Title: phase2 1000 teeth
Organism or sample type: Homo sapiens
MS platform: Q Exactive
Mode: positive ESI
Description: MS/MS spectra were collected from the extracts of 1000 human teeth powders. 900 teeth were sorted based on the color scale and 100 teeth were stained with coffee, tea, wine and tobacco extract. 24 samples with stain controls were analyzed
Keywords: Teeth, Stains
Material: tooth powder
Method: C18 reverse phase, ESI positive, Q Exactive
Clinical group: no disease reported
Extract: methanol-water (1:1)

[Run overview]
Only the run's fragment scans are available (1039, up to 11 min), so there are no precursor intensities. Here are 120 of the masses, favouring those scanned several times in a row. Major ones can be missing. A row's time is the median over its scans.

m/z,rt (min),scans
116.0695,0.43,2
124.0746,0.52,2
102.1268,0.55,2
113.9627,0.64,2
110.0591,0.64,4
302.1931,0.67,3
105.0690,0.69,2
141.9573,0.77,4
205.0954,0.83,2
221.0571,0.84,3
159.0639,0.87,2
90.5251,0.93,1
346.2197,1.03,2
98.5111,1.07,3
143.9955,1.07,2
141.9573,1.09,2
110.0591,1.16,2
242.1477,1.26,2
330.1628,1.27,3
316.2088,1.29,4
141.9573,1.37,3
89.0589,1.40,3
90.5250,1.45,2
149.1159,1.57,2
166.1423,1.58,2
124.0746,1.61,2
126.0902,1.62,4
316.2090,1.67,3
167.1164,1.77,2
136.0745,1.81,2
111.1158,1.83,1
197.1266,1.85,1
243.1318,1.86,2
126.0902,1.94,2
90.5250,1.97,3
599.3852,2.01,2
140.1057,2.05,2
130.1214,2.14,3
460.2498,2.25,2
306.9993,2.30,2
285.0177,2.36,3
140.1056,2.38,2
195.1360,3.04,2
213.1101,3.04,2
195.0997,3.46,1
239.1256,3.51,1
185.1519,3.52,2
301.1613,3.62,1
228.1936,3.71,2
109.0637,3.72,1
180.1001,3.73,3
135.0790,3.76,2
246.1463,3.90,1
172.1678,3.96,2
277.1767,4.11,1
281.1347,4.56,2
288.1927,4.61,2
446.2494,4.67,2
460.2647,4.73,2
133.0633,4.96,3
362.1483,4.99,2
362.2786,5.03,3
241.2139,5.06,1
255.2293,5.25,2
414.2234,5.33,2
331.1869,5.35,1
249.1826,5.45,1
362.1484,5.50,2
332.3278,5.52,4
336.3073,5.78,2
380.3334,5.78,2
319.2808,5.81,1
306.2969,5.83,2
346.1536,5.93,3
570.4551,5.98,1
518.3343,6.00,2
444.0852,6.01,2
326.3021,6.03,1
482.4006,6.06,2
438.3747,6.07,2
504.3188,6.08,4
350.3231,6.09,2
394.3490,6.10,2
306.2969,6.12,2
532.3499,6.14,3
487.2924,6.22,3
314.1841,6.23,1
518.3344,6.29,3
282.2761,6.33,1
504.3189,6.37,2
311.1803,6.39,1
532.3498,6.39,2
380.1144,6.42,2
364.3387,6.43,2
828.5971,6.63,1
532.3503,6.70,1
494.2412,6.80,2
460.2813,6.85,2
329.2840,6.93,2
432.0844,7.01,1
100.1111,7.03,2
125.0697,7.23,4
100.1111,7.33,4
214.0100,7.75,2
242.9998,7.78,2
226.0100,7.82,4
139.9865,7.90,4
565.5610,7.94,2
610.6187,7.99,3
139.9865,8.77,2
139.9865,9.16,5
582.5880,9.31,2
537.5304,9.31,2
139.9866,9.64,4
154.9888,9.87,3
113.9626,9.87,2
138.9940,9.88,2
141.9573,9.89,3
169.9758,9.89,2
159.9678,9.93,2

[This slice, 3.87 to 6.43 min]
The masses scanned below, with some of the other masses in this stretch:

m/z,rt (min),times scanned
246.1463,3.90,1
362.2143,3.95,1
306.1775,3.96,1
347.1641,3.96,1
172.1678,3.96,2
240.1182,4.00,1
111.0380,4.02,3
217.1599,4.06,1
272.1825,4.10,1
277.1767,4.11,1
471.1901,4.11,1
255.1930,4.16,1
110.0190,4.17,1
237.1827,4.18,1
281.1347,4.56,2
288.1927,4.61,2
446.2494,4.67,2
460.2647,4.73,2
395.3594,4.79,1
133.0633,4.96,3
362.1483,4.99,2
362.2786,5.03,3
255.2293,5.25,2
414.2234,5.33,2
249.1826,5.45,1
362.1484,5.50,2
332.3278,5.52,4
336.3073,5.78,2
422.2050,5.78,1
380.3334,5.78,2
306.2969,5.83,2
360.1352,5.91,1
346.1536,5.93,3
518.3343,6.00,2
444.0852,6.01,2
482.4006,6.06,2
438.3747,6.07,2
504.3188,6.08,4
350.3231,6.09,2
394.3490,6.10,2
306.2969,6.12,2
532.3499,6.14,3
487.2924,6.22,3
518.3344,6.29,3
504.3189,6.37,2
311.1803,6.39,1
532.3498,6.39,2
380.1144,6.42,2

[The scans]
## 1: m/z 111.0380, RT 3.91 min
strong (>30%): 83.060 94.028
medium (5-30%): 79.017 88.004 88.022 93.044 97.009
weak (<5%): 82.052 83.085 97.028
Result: Unknown.

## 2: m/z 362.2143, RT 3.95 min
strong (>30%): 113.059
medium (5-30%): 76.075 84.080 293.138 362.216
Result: Likely formula C17H28O7 ([M+NH4]+, ion C17H32NO7+). A better scan would help confirm this.
Assigned peaks: 113.059 C6H9O2+; 362.216 precursor

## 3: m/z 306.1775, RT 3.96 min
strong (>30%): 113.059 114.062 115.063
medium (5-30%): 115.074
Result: By mass alone: 115.074 C6H11O2+, 113.059 C6H9O2+.

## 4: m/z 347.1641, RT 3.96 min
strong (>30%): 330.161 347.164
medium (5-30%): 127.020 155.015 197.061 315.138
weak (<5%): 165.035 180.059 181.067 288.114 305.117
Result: Losses from the precursor: CH4O to 315.138. Candidate ion formulas, none certain: C20H27O3S+ 0.37.

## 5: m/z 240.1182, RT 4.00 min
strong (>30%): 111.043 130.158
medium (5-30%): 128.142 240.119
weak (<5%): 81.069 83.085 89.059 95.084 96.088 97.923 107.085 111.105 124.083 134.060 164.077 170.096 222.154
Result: Best ion formula, uncertain: C10H19NNaO4+. A better scan would help confirm this.

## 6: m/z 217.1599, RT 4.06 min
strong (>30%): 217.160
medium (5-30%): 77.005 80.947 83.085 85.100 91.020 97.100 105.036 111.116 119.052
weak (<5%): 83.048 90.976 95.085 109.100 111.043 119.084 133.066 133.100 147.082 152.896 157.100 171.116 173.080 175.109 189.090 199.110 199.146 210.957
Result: Likely formula C12H24OS ([M+H]+, ion C12H25OS+). A better scan would help confirm this.
Assigned peaks: 77.005 C2H5OS+; 83.048 C5H7O+; 83.085 C6H11+; 85.100 C6H13+; 91.020 C3H7OS+; 97.100 C7H13+; 105.036 C4H9OS+; 109.100 C8H13+; 111.116 C8H15+; 119.052 C5H11OS+ (C7H14 lost); 133.066 C6H13OS+ (C6H12 lost); 147.082 C7H15OS+ (C5H10 lost); 217.160 precursor

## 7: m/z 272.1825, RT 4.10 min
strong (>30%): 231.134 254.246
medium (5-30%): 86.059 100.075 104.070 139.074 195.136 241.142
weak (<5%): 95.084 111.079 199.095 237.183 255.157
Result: Composition C14H26NO4+; not identified further. A better scan would help confirm this. Much of the strong signal is not assigned to this ion.

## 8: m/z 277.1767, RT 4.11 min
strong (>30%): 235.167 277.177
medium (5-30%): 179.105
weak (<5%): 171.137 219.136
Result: Likely formula C17H24O3 ([M+H]+, ion C17H25O3+).
Assigned peaks: 179.105 C11H15O2+ (C6H10O lost); 235.167 C15H23O2+ (C2H2O lost); 277.177 precursor
Ranked candidates for C17H24O3 [M+H]+: (3,6-ditert-butyl-2-formylphenyl) acetate, CC(=O)Oc1c(C(C)(C)C)ccc(C(C)(C)C)c1C=O 9%; (2,6-ditert-butyl-4-formylphenyl) acetate, CC(=O)Oc1c(C(C)(C)C)cc(C=O)cc1C(C)(C)C 4%; CC(=O)OC=C1C=C(C(C)(C)C)C(=O)C(C(C)(C)C)=C1 3%; other 84%

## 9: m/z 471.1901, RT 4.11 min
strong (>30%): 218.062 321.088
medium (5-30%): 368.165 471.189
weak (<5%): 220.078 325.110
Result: Likely formula C25H30N2O5S ([M+H]+, ion C25H31N2O5S+). Class: Carboxylic acids and derivatives.
Assigned peaks: 218.062 C12H12NOS+; 321.088 C15H17N2O4S+; 368.165 C22H26NO2S+; 471.189 precursor

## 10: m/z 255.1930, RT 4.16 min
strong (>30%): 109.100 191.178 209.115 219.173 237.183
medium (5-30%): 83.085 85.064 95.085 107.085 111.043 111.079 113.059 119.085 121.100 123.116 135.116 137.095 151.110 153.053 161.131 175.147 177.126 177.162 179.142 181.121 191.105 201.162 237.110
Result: Composition C15H27O3+; not identified further.
Assigned peaks: 83.085 C6H11+; 85.064 C5H9O+; 95.085 C7H11+; 107.085 C8H11+; 109.100 C8H13+; 111.043 C6H7O2+; 111.079 C7H11O+; 113.059 C6H9O2+; 119.085 C9H11+; 121.100 C9H13+; 123.116 C9H15+; 135.116 C10H15+; 137.095 C9H13O+; 151.110 C10H15O+; 161.131 C12H17+; 175.147 C13H19+; 177.126 C12H17O+; 177.162 C13H21+ (C2H6O3 lost); 179.142 C12H19O+ (C3H8O2 lost); 181.121 C11H17O2+ (C4H10O lost); 191.178 C14H23+ (CH2O2 + H2O lost); 201.162 C15H21+ (3 H2O lost); 219.173 C15H23O+ (2 H2O lost); 237.183 C15H25O2+ (H2O lost)

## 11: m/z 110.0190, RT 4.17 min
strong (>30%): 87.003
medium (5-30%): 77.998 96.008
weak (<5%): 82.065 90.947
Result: Likely inorganic or metal-containing ion. A better scan would help confirm this.

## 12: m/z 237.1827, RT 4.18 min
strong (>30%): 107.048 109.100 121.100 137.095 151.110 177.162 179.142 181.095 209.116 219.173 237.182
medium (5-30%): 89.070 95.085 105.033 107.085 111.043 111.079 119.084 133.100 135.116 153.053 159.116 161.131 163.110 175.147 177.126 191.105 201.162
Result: Likely formula C15H24O2 ([M+H]+, ion C15H25O2+).
Assigned peaks: 95.085 C7H11+; 105.033 C7H5O+; 107.048 C7H7O+; 107.085 C8H11+; 109.100 C8H13+; 111.043 C6H7O2+; 111.079 C7H11O+; 119.084 C9H11+; 121.100 C9H13+; 133.100 C10H13+; 135.116 C10H15+; 137.095 C9H13O+; 151.110 C10H15O+ (C5H10O lost); 159.116 C12H15+; 161.131 C12H17+ (C3H8O2 lost); 163.110 C11H15O+ (C4H10O lost); 175.147 C13H19+ (C2H6O2 lost); 177.126 C12H17O+ (C3H8O lost); 177.162 C13H21+ (C2H4O2 lost); 179.142 C12H19O+ (C3H6O lost); 201.162 C15H21+ (2 H2O lost); 219.173 C15H23O+ (H2O lost); 237.182 precursor

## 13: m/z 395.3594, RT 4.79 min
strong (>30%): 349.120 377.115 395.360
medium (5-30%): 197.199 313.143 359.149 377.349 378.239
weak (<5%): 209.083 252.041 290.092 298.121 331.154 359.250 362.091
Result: Best ion formula, uncertain: C24H47N2O2+. A better scan would help confirm this. Much of the strong signal is not assigned to this ion.

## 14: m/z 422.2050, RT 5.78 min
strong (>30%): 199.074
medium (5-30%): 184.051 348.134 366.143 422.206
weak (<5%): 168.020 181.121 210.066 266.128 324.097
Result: Losses from the precursor: C4H8 to 366.143. Candidate ion formulas, none certain: C22H33NO5P+ 0.38.

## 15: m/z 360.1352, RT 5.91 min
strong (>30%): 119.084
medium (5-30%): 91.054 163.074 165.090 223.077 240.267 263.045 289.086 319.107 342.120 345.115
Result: By mass alone: 165.090 C10H13O2+, 119.084 C9H11+, 91.054 C7H7+.

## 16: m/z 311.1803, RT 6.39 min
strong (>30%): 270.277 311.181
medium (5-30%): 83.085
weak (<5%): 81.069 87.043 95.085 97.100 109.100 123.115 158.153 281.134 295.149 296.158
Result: By mass alone: 97.100 C7H13+, 87.043 C4H7O2+, 83.085 C6H11+.

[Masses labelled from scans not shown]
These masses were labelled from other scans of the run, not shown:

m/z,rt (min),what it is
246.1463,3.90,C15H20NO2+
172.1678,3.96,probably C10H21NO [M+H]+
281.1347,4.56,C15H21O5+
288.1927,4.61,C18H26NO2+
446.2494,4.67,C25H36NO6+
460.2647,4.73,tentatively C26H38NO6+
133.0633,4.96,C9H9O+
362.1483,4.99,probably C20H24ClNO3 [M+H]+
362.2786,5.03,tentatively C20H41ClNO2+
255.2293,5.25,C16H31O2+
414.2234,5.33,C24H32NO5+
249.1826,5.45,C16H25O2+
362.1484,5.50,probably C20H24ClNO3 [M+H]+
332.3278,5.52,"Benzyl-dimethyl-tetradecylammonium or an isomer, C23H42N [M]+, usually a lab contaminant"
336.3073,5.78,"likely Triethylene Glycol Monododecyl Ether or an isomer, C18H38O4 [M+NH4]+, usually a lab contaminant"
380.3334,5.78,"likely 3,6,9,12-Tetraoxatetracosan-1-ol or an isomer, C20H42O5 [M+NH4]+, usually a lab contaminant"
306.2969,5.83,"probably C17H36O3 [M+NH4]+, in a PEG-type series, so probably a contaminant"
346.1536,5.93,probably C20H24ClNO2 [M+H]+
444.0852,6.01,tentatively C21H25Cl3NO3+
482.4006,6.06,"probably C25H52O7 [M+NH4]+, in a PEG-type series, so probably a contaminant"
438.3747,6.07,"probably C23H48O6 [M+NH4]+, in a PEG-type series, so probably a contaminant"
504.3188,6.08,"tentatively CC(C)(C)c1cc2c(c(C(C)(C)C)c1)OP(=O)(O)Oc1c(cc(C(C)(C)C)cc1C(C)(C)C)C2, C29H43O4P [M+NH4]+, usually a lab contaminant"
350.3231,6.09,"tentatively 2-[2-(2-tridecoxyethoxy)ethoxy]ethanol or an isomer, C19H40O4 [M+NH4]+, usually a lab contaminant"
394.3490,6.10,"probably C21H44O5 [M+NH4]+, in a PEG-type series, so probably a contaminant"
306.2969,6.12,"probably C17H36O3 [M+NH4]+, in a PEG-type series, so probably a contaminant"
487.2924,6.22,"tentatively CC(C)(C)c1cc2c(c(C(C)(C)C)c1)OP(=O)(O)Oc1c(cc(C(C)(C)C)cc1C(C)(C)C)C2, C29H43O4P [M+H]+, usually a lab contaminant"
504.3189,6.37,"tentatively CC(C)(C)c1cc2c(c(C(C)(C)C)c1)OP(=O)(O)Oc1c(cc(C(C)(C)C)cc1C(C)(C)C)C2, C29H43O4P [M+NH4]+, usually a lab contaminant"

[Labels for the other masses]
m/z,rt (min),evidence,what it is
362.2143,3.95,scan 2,probably C17H28O7 [M+NH4]+
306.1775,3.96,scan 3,unlabelled
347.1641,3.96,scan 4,unlabelled
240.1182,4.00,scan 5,tentatively C10H19NNaO4+
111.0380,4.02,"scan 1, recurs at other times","unlabelled (perhaps background, or a peak's tail)"
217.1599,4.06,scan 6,probably C12H24OS [M+H]+
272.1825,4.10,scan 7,probably C14H26NO4+ (the spectrum may be mixed)
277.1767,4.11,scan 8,probably C17H24O3 [M+H]+
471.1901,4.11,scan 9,probably C25H30N2O5S [M+H]+
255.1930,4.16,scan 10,C15H27O3+
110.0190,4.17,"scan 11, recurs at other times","probably an inorganic or metal-containing ion (perhaps background, or a peak's tail)"
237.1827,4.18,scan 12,probably C15H24O2 [M+H]+
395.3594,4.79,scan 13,tentatively C24H47N2O2+ (the spectrum may be mixed)
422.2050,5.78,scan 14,unlabelled
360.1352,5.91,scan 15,unlabelled
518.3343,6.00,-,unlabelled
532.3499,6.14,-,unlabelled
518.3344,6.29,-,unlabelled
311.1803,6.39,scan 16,unlabelled
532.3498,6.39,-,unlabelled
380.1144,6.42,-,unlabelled